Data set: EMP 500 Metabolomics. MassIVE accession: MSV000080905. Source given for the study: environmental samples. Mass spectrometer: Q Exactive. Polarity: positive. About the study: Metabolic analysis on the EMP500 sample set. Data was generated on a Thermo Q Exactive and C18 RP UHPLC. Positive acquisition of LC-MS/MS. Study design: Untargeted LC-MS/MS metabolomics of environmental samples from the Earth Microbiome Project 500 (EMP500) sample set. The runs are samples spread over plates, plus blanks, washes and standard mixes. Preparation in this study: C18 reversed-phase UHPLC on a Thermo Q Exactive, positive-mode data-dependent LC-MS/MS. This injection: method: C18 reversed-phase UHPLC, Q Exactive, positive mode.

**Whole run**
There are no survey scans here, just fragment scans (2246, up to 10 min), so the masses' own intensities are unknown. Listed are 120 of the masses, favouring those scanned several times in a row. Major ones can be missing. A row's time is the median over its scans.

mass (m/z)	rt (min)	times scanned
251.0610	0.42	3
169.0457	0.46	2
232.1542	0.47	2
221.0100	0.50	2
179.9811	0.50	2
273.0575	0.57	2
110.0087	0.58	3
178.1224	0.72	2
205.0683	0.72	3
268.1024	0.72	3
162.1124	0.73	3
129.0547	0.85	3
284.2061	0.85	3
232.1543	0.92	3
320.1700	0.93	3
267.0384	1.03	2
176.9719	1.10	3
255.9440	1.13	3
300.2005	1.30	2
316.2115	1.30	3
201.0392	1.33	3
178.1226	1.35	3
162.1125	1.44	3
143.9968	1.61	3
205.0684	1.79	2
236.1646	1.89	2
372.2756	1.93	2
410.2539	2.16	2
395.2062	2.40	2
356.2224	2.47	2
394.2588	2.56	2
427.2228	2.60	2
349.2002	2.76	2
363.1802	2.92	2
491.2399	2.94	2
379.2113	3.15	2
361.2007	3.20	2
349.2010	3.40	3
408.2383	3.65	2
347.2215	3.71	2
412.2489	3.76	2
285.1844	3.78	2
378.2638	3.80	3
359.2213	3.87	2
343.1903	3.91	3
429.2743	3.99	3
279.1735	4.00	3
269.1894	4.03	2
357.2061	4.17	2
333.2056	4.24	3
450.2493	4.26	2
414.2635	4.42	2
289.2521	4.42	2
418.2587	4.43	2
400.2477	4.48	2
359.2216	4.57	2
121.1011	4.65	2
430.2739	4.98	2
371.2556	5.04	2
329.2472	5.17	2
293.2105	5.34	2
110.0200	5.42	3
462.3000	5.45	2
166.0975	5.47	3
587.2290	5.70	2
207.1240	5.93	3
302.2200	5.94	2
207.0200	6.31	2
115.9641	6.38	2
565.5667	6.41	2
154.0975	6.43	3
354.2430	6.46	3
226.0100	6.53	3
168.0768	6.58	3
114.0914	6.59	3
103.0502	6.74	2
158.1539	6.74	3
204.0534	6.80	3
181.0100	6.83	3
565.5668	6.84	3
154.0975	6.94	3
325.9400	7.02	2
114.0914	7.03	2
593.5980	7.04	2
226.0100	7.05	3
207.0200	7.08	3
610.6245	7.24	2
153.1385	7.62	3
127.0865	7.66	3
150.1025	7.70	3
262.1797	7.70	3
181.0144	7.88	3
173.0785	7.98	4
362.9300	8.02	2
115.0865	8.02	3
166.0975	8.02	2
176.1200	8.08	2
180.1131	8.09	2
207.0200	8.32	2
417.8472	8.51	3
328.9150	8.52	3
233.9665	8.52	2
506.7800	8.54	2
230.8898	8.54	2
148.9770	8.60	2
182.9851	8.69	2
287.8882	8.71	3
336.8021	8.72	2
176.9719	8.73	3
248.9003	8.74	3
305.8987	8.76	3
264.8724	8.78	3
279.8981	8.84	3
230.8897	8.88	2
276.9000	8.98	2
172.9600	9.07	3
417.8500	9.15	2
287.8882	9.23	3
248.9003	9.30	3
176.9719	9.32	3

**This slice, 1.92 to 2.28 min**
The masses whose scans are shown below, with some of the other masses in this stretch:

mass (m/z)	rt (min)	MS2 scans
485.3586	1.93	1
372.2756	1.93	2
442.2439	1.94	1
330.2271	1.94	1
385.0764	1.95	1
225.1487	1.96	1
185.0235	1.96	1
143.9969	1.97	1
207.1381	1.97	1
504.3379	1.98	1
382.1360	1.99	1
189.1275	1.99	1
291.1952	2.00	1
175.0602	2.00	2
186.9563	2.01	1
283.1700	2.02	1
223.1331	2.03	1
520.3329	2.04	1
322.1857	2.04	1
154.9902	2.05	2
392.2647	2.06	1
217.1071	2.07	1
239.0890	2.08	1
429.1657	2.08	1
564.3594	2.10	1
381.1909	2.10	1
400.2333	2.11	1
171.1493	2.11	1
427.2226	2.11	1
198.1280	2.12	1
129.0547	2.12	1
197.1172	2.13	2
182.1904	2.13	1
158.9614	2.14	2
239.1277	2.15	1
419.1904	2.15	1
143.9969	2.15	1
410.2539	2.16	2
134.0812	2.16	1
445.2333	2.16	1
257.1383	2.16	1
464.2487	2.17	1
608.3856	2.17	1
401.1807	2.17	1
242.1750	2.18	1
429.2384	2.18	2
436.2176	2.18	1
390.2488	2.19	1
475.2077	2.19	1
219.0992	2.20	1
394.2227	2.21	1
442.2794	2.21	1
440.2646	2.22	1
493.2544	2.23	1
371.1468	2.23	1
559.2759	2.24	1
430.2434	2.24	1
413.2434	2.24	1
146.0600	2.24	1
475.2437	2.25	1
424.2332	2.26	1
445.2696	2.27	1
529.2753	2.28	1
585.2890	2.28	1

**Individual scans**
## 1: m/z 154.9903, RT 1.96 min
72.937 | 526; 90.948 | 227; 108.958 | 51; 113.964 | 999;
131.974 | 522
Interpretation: Reads as inorganic or metal-containing ion. Confidence 0.80.

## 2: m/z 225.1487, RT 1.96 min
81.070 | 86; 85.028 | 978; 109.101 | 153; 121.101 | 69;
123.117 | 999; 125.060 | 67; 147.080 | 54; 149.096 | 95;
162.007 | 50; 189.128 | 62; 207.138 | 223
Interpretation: The ion is C13H21O3+. Confidence 1.00.
Peak assignments:
81.070: C6H9+ (C7H12O3 lost)
85.028: C4H5O2+ (C9H16O lost)
109.101: C8H13+ (C5H8O3 lost)
121.101: C9H13+ (C4H8O3 lost)
123.117: C9H15+ (C4H6O3 lost)
125.060: C7H9O2+ (C6H12O lost)
147.080: C10H11O+
149.096: C10H13O+ (C3H8O2 lost)
189.128: C13H17O+ (2 H2O lost)
207.138: C13H19O2+ (H2O lost)

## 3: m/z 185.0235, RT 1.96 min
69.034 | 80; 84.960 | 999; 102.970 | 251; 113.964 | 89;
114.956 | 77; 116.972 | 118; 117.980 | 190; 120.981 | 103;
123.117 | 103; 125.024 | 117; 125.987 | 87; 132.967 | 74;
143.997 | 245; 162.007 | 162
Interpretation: Reads as inorganic or metal-containing ion. Confidence 0.80.

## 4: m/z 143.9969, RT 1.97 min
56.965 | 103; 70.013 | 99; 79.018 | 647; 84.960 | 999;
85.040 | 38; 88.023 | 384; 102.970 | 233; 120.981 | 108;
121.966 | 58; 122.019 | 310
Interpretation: Reads as inorganic or metal-containing ion. This scan alone may not settle the call. Confidence 0.76.

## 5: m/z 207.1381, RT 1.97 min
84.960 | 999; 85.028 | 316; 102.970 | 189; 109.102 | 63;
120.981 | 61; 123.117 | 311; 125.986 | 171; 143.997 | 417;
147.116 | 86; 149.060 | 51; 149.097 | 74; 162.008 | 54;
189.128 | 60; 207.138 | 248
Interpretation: The ion is C13H19O2+. Much of the strong signal is not assigned to this ion.

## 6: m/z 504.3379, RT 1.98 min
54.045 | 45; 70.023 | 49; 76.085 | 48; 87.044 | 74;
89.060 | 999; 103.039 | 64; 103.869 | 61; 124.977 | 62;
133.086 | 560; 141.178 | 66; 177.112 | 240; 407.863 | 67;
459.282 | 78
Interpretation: [M+NH4]+ of C22H46O11; best candidate, uncertain: CCOCCOCCOCCOCCOCCOCCOCCOCCOCCOCCO. Confidence 0.62. Likely class: Organooxygen compounds.
Structure candidates for C22H46O11 [M+NH4]+, most likely first:
CCOCCOCCOCCOCCOCCOCCOCCOCCOCCOCCO 0.62
OCCOCCOCCOCCOCCCCOCCOCCOCCOCCOCCO 0.03
other 0.35
Peak assignments:
87.044: C4H7O2+
89.060: C4H9O2+
103.039: C4H7O3+
133.086: C6H13O3+
177.112: C8H17O4+
459.282: C20H43O11+ (C2H7N lost)

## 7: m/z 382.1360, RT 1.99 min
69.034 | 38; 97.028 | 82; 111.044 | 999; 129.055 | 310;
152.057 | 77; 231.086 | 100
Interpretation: Tentatively COC1C(OC(C)=O)C(COC(C)=O)OC1n1cnc2c(=O)[nH]c(N)nc21 or a related isomer (C15H19N5O7, [M+H]+). Confidence 0.51. Likely class: Purine nucleosides.
Structure candidates for C15H19N5O7 [M+H]+, most likely first:
COC1C(OC(C)=O)C(COC(C)=O)OC1n1cnc2c(=O)[nH]c(N)nc21 0.36
COC1C(COC(C)=O)OC(n2cnc3c(=O)[nH]c(N)nc32)C1OC(C)=O (in silico) 0.05
CC(=O)OCC1C(CO)OC(n2cnc3c(=O)[nH]c(N)nc32)C1OC(C)=O 0.03
other 0.56
Peak assignments:
97.028: C5H5O2+
111.044: C6H7O2+
129.055: C6H9O3+
152.057: C5H6N5O+
231.086: C10H15O6+ (C5H5N5O lost)

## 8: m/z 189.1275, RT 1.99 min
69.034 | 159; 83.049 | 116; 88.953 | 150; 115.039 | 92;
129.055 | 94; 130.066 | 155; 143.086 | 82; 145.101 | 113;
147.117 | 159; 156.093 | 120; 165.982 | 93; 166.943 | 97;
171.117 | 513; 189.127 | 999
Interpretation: The ion is C13H17O+. Confidence 0.90.
Peak assignments:
69.034: C4H5O+ (C9H12 lost)
83.049: C5H7O+ (C8H10 lost)
143.086: C11H11+ (C2H6O lost)
147.117: C11H15+ (C2H2O lost)
156.093: C12H12+•
171.117: C13H15+ (H2O lost)
189.127: C13H17O+ precursor

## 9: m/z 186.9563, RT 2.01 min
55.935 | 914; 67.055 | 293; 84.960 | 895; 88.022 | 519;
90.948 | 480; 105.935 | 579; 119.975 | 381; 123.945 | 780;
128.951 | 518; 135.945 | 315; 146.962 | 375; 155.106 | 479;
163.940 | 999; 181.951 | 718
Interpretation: Reads as inorganic or metal-containing ion. Confidence 0.80.

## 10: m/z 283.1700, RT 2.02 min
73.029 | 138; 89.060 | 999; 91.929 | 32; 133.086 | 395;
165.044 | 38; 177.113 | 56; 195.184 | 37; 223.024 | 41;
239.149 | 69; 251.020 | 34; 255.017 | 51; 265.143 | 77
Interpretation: Small ions: 133.086 C6H13O3+, 89.060 C4H9O2+, 73.029 C3H5O2+. Possible markers: 133.086 (polyethylene glycol unit), 89.060 (polyethylene glycol unit). No formula scored well. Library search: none.

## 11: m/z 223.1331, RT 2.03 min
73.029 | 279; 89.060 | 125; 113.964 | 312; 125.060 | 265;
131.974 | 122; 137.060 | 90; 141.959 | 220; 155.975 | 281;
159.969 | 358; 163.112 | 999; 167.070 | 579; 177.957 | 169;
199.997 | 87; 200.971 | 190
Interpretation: Ion C13H19O3+, likely [M+H]+ of C13H18O3; structure open. Confidence 0.76.
Peak assignments:
73.029: C3H5O2+ (C10H14O lost)
125.060: C7H9O2+ (C6H10O lost)
137.060: C8H9O2+ (C5H10O lost)
163.112: C11H15O+ (C2H4O2 lost)
167.070: C9H11O3+ (C4H8 lost)

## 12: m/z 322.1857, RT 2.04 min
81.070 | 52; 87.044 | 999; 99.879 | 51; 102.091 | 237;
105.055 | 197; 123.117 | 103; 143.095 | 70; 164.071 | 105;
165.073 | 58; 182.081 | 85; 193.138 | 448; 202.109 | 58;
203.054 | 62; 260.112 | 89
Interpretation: The ion is C14H28NO7+. This scan alone may not settle the call. Confidence 0.92.
Peak assignments:
81.070: C6H9+
87.044: C4H7O2+
105.055: C4H9O3+
123.117: C9H15+ (C5H13NO7 lost)
164.071: C9H10NO2+
260.112: C11H18NO6+

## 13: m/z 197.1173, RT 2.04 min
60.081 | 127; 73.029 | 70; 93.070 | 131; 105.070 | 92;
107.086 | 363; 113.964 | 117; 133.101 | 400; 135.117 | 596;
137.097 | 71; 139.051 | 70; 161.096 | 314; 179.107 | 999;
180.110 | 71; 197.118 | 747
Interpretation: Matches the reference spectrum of Loliolide. Formula C11H16O3, ion [M+H]+, structure C12(C)CC(O)CC(C)(C)C1=CC(=O)O2. Belongs to Organoheterocyclic compounds / Benzofurans.
Peak assignments:
93.070: C7H9+ (C4H8O3 lost)
105.070: C8H9+ (C3H8O3 lost)
107.086: C8H11+ (C3H6O3 lost)
133.101: C10H13+ (CH2O2 + H2O lost)
135.117: C10H15+ (CH2O3 lost)
137.097: C9H13O+ (C2H4O2 lost)
161.096: C11H13O+ (2 H2O lost)
179.107: C11H15O2+ (H2O lost)
197.118: C11H17O3+ precursor

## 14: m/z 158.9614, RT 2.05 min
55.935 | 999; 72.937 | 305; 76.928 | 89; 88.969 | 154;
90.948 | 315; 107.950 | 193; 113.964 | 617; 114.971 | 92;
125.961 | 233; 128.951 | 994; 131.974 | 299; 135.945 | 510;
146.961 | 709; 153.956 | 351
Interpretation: Reads as salt cluster ion. Confidence 0.80.

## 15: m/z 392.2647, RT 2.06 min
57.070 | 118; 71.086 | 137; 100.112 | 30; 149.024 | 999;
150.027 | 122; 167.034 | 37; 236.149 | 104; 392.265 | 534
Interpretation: Tentative composition C19H38NO7+. This spectrum alone may not be enough to confirm it. Confidence 0.55.
Peak assignments:
57.070: C4H9+
71.086: C5H11+
149.024: C8H5O3+
236.149: C10H22NO5+ (C9H16O2 lost)
392.265: C19H38NO7+ precursor

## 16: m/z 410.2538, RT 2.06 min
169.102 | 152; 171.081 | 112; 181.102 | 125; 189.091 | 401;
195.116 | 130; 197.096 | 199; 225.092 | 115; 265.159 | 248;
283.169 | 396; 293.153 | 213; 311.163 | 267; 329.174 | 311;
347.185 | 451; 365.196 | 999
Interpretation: Tentative composition C22H36NO6+. This scan alone may not settle the call. Confidence 0.61.
Peak assignments:
169.102: C13H13+
171.081: C12H11O+
181.102: C14H13+
189.091: C12H13O2+
195.116: C15H15+
197.096: C14H13O+
225.092: C15H13O2+
265.159: C19H21O+
283.169: C19H23O2+
293.153: C20H21O2+
311.163: C20H23O3+
329.174: C20H25O4+
347.185: C20H27O5+
365.196: C20H29O6+ (C2H7N lost)

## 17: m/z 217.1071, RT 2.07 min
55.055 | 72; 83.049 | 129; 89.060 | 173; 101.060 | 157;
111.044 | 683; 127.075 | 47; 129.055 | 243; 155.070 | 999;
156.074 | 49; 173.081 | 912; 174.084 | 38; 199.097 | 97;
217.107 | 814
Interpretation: [M+H]+ of C10H16O5; best candidate, uncertain: Lactone G (AA-DEG), O=C1CCCCC(=O)OCCOCCO1. Confidence 0.63.
Structure candidates for C10H16O5 [M+H]+, most likely first:
Lactone G (AA-DEG), O=C1CCCCC(=O)OCCOCCO1 0.63
other 0.37
Peak assignments:
55.055: C4H7+ (C6H10O5 lost)
83.049: C5H7O+ (C5H10O4 lost)
89.060: C4H9O2+ (C6H8O3 lost)
101.060: C5H9O2+ (C5H8O3 lost)
111.044: C6H7O2+ (C4H10O3 lost)
127.075: C7H11O2+ (C3H6O3 lost)
129.055: C6H9O3+ (C4H8O2 lost)
155.070: C8H11O3+ (C2H6O2 lost)
173.081: C8H13O4+ (C2H4O lost)
199.097: C10H15O4+ (H2O lost)
217.107: C10H17O5+ precursor

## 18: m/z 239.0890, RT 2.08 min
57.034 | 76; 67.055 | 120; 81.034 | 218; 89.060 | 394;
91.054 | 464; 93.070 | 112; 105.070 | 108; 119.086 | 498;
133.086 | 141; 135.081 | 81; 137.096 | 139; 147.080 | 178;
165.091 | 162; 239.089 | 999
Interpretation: Elutes with scan 17, and the two masses fit one molecule, C10H16O5, as [M+H]+ there and [M+Na]+ here. The ion is then C10H16NaO5+.
Peak assignments:
57.034: C3H5O+ (C7H11NaO4 lost)
67.055: C5H7+ (C5H9NaO5 lost)
81.034: C5H5O+ (C5H11NaO4 lost)
89.060: C4H9O2+ (C6H7NaO3 lost)
91.054: C7H7+
93.070: C7H9+ (C3H7NaO5 lost)
105.070: C8H9+
119.086: C9H11+
133.086: C6H13O3+ (C4H3NaO2 lost)
135.081: C9H11O+
137.096: C9H13O+ (CH3NaO4 lost)
147.080: C10H11O+
165.091: C10H13O2+
239.089: C10H16NaO5+ precursor

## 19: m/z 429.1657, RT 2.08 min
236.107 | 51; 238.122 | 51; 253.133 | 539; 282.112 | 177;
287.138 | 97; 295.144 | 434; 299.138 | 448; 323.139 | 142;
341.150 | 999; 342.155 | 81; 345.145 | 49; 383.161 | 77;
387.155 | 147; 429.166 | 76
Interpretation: Ion C22H25N2O7+, likely [M+H]+ of C22H24N2O7; structure open. Confidence 0.94. Likely class: Carboxylic acids and derivatives.
Peak assignments:
236.107: C16H14NO+ (C6H11NO6 lost)
238.122: C16H16NO+ (C6H9NO6 lost)
253.133: C16H17N2O+ (C6H8O6 lost)
282.112: C17H16NO3+ (C5H9NO4 lost)
287.138: C16H19N2O3+ (C6H6O4 lost)
295.144: C18H19N2O2+ (C4H6O5 lost)
299.138: C17H19N2O3+ (C5H6O4 lost)
323.139: C19H19N2O3+ (C3H6O4 lost)
341.150: C19H21N2O4+ (C3H4O3 lost)
345.145: C18H21N2O5+ (C4H4O2 lost)
383.161: C21H23N2O5+ (CH2O2 lost)
387.155: C20H23N2O6+ (C2H2O lost)
429.166: C22H25N2O7+ precursor

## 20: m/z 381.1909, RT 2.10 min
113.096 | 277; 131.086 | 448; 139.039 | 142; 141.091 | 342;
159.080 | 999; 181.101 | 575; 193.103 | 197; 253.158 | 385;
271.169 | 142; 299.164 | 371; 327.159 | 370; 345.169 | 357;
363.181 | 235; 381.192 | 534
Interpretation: Ion C20H29O7+, likely [M+H]+ of C20H28O7; structure open. Confidence 0.84.
Peak assignments:
113.096: C7H13O+
139.039: C7H7O3+
141.091: C8H13O2+
159.080: C11H11O+
181.101: C14H13+
253.158: C18H21O+
271.169: C18H23O2+ (C2H6O5 lost)
299.164: C19H23O3+
327.159: C20H23O4+ (3 H2O lost)
345.169: C20H25O5+ (2 H2O lost)
363.181: C20H27O6+ (H2O lost)
381.192: C20H29O7+ precursor

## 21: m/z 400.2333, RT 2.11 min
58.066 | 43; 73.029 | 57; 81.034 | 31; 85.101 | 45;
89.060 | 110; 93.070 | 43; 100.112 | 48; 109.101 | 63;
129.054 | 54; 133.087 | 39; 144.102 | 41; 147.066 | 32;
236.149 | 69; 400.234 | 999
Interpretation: Formula candidates: C20H34NO7+ 0.56. Under C20H34NO7+: peaks explained: 236.149 C10H22NO5+, 147.066 C6H11O4+, 133.087 C6H13O3+, 129.054 C6H9O3+, 109.101 C8H13+, 93.070 C7H9+, 89.060 C4H9O2+, 85.101 C6H13+, 81.034 C5H5O+, 73.029 C3H5O2+. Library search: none.

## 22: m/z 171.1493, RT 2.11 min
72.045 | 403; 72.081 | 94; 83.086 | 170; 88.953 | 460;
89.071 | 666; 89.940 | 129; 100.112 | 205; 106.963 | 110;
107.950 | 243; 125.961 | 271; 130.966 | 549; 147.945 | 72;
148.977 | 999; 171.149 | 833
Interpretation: Tentative composition C9H19N2O+. Much of the strong signal is not assigned to this ion.

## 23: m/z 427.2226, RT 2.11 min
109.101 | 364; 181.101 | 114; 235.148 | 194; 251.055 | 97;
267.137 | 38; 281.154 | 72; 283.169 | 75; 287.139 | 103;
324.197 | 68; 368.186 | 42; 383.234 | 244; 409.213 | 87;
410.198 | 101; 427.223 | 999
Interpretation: The ion is C24H31N2O5+. Confidence 0.97.
Peak assignments:
109.101: C8H13+
181.101: C14H13+
235.148: C18H19+ (C6H12N2O5 lost)
267.137: C18H19O2+ (C6H12N2O3 lost)
281.154: C19H21O2+ (C5H10N2O3 lost)
283.169: C19H23O2+ (C5H8N2O3 lost)
287.139: C16H19N2O3+ (C8H12O2 lost)
324.197: C21H26NO2+ (C3H5NO3 lost)
368.186: C22H26NO4+ (C2H5NO lost)
383.234: C23H31N2O3+ (CO2 lost)
409.213: C24H29N2O4+ (H2O lost)
410.198: C24H28NO5+ (NH3 lost)
427.223: C24H31N2O5+ precursor

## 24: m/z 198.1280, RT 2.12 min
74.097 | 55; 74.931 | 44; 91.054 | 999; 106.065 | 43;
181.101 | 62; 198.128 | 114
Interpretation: The ion is C14H16N+. Confidence 1.00. Likely class: Benzene and substituted derivatives.
Peak assignments:
91.054: C7H7+ (C7H9N lost)
106.065: C7H8N+ (C7H8 lost)
181.101: C14H13+ (NH3 lost)
198.128: C14H16N+ precursor

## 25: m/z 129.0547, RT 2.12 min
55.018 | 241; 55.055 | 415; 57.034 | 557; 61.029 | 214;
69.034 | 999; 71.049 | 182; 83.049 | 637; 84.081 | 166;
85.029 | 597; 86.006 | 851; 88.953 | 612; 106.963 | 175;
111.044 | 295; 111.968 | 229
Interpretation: Precursor loses H2O to 111.044, CH2O2 to 83.049, C2H4O2 to 69.034, C2H2O3 to 55.055. Small ions: 111.044 C6H7O2+, 85.029 C4H5O2+, 83.049 C5H7O+, 71.049 C4H7O+, 69.034 C4H5O+, 61.029 C2H5O2+, 57.034 C3H5O+, 55.055 C4H7+, 55.018 C3H3O+. No formula scored well. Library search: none.

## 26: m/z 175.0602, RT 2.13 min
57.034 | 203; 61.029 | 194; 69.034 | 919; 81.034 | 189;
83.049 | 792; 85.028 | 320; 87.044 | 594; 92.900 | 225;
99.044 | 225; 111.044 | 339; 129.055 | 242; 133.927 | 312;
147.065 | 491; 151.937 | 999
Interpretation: Ion C7H11O5+, likely [M+H]+ of C7H10O5; structure open. Confidence 0.73.
Structure candidates, most likely first:
O=COC1COC2C(O)COC12 as [M+H]+ 0.41
[2-(3,4-dihydroxyoxolan-2-yl)-2-hydroxyethyl] formate, O=COCC(O)C1OCC(O)C1O as [M+H-H2O]+ 0.06
3,5,10,11-tetraoxatricyclo[6.2.1.02,6]undecan-7-ol, OC1C2COC(O2)C2OCOC12 as [M+H]+ 0.06
other 0.47
Peak assignments:
57.034: C3H5O+ (C4H6O4 lost)
61.029: C2H5O2+ (C5H6O3 lost)
69.034: C4H5O+ (C3H6O4 lost)
81.034: C5H5O+ (C2H6O4 lost)
83.049: C5H7O+ (C2H4O4 lost)
85.028: C4H5O2+ (C3H6O3 lost)
87.044: C4H7O2+ (C3H4O3 lost)
99.044: C5H7O2+ (C2H4O3 lost)
111.044: C6H7O2+ (CH2O2 + H2O lost)
129.055: C6H9O3+ (CH2O2 lost)
147.065: C6H11O4+ (CO lost)

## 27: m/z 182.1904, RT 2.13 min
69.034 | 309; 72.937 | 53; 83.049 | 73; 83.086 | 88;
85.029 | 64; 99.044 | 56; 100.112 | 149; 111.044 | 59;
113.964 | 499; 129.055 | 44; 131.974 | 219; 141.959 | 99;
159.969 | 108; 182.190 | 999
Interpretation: Tentative composition C12H24N+.

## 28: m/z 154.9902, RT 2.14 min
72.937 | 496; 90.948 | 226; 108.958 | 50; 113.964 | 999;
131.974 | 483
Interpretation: Reads as inorganic or metal-containing ion. Confidence 0.80.

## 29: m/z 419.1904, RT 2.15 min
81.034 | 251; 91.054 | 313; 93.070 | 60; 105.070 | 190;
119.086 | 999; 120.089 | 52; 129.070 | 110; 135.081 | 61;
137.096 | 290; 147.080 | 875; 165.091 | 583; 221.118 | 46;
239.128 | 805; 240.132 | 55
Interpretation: Ion C19H31O10+, likely [M+H]+ of C19H30O10; structure open. Confidence 0.74.
Peak assignments:
81.034: C5H5O+
91.054: C7H7+
93.070: C7H9+
105.070: C8H9+
119.086: C9H11+
129.070: C10H9+
135.081: C9H11O+
137.096: C9H13O+
147.080: C10H11O+
165.091: C10H13O2+
221.118: C13H17O3+ (C6H14O7 lost)
239.128: C13H19O4+ (C6H12O6 lost)

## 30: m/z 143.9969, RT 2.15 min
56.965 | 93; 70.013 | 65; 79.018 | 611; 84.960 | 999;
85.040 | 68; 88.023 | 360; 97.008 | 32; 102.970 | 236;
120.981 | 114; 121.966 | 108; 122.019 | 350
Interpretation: Small ions: 79.018 C5H3O+. No formula scored well. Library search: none.

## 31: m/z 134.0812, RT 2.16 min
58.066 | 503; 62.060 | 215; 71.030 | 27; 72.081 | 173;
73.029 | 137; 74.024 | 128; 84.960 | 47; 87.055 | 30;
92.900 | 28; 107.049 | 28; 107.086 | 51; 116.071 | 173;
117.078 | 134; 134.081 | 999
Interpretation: The ion is C5H12NO3+. Confidence 1.00.
Peak assignments:
58.066: C3H8N+ (C2H4O3 lost)
62.060: C2H8NO+ (C3H4O2 lost)
72.081: C4H10N+ (CH2O3 lost)
73.029: C3H5O2+ (C2H7NO lost)
74.024: C2H4NO2+ (C3H8O lost)
116.071: C5H10NO2+ (H2O lost)
134.081: C5H12NO3+ precursor

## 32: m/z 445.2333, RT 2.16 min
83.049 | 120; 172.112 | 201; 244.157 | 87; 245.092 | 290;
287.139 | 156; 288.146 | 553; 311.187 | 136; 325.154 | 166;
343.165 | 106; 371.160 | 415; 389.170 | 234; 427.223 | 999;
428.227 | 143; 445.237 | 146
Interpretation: Ion C24H33N2O6+, likely [M+H]+ of C24H32N2O6; structure open. Confidence 0.82.
Peak assignments:
83.049: C5H7O+
172.112: C12H14N+
245.092: C13H13N2O3+
287.139: C16H19N2O3+ (C8H14O3 lost)
288.146: C16H20N2O3+•
311.187: C20H25NO2+•
325.154: C19H21N2O3+ (C5H12O3 lost)
343.165: C19H23N2O4+ (C5H10O2 lost)
371.160: C20H23N2O5+ (C4H10O lost)
389.170: C20H25N2O6+ (C4H8 lost)
427.223: C24H31N2O5+ (H2O lost)
445.237: C24H33N2O6+ precursor

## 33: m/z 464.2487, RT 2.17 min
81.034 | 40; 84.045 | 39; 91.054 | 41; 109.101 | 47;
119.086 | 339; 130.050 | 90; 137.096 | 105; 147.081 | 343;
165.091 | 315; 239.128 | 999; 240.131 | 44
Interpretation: Tentative composition C21H38NO10+. Confidence 0.61.
Structure candidates for C21H34O10 [M+NH4]+, most likely first:
7,7-Dihydroebuloside, CC(C)CC(=O)OC1OC=C(COC2OC(CO)C(O)C(O)C2O)C2CC(O)C(C)C12 0.13
CC(C)CC(=O)OC1OC=C(COC2OC(CO)C(O)C(O)C2O)C2CCC(CO)C12 0.07
other 0.80
Peak assignments:
91.054: C7H7+
109.101: C8H13+
119.086: C9H11+
137.096: C9H13O+
147.081: C10H11O+
165.091: C10H13O2+
239.128: C13H19O4+

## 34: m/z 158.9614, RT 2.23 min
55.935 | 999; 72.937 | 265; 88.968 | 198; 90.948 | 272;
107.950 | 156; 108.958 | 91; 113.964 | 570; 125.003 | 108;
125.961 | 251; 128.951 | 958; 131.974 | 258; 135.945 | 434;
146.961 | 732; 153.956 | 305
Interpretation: Reads as salt cluster ion. Confidence 0.80.

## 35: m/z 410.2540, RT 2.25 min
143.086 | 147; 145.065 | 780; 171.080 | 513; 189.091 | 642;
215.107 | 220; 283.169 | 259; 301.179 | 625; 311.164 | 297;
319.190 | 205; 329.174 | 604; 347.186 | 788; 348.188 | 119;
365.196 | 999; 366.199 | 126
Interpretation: Tentative composition C22H36NO6+. This scan alone may not settle the call. Confidence 0.64.
Peak assignments:
143.086: C11H11+
145.065: C10H9O+
171.080: C12H11O+
189.091: C12H13O2+
215.107: C14H15O2+
283.169: C19H23O2+
301.179: C19H25O3+
311.164: C20H23O3+
319.190: C19H27O4+ (C3H9NO2 lost)
329.174: C20H25O4+
347.186: C20H27O5+
365.196: C20H29O6+ (C2H7N lost)

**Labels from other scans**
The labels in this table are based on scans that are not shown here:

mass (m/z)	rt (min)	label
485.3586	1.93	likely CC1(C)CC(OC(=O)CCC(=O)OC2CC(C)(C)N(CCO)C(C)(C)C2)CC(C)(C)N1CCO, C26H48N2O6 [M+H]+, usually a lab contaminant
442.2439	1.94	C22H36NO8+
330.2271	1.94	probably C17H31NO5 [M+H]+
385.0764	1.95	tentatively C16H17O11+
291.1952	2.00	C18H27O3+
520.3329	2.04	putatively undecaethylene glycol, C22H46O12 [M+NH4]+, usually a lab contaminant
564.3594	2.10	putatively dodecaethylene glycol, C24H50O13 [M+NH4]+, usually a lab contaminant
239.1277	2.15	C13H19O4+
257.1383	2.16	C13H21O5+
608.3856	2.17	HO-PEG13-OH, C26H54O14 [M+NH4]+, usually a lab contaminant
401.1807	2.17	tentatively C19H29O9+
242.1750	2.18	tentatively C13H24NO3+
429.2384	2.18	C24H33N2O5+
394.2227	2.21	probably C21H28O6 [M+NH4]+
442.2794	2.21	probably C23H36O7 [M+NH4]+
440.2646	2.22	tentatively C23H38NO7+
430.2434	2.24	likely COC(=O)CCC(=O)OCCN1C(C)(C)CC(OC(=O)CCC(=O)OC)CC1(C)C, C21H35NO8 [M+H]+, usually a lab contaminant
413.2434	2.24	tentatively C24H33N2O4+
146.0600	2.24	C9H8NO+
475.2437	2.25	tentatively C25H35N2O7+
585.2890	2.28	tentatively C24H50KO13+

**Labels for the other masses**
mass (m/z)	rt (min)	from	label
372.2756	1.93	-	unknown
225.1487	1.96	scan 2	C13H21O3+
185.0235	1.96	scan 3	probably an inorganic or metal-containing ion
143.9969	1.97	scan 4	probably an inorganic or metal-containing ion
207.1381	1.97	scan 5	probably C13H19O2+ (the spectrum may be mixed)
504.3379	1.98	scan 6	tentatively CCOCCOCCOCCOCCOCCOCCOCCOCCOCCOCCO, C22H46O11 [M+NH4]+, usually a lab contaminant
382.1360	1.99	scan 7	tentatively COC1C(OC(C)=O)C(COC(C)=O)OC1n1cnc2c(=O)[nH]c(N)nc21 or an isomer, C15H19N5O7 [M+H]+
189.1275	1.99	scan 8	C13H17O+
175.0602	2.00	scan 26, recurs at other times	probably C7H10O5 [M+H]+ (perhaps background, or a peak's tail)
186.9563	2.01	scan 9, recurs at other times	probably an inorganic or metal-containing ion (perhaps background, or a peak's tail)
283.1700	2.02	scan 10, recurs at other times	unknown (perhaps background, or a peak's tail)
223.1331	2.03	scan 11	probably C13H18O3 [M+H]+
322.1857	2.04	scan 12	probably C14H28NO7+
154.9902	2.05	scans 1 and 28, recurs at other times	probably an inorganic or metal-containing ion (perhaps background, or a peak's tail)
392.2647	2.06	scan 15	tentatively C19H38NO7+
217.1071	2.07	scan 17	tentatively Lactone G (AA-DEG), C10H16O5 [M+H]+, usually a lab contaminant
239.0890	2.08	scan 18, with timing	probably [M+Na]+ of the molecule that gives 217.1071 (tentatively Lactone G (AA-DEG)), usually a lab contaminant
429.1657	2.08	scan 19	probably C22H24N2O7 [M+H]+
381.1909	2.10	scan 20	probably C20H28O7 [M+H]+
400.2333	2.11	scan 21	unknown
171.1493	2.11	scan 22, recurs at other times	tentatively C9H19N2O+ (the spectrum may be mixed) (perhaps background, or a peak's tail)
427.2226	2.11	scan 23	C24H31N2O5+
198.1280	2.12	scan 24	C14H16N+
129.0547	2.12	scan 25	unknown
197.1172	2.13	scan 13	putatively Loliolide, C11H16O3 [M+H]+
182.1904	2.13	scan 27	tentatively C12H24N+
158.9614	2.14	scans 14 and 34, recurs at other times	probably a salt cluster ion (perhaps background, or a peak's tail)
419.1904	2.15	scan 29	probably C19H30O10 [M+H]+
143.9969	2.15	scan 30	unknown
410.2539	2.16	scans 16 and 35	tentatively C22H36NO6+
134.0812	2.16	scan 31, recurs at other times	C5H12NO3+ (perhaps background, or a peak's tail)
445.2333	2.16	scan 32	probably C24H32N2O6 [M+H]+
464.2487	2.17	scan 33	tentatively C21H38NO10+
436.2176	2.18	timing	probably [M+NH4]+ of the molecule that gives 419.1904 (C19H30O10)
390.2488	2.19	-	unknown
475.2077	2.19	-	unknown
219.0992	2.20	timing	probably [M+Na]+ of the molecule that gives 197.1172 (putatively Loliolide)
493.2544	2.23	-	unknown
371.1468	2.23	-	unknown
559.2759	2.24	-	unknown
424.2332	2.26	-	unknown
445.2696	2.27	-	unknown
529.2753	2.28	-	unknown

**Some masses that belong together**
- At 2.07 min, 2 masses probably come from one molecule, tentatively Lactone G (AA-DEG) (C10H16O5), usually a lab contaminant: 217.1071 [M+H]+ and 239.0890 [M+Na]+.
- At 2.13 min, 2 masses probably come from one molecule, putatively Loliolide (C11H16O3): 197.1172 [M+H]+ and 219.0992 [M+Na]+.
- At 2.15 min, 2 masses probably come from one molecule, C19H30O10: 419.1904 [M+H]+ and 436.2176 [M+NH4]+.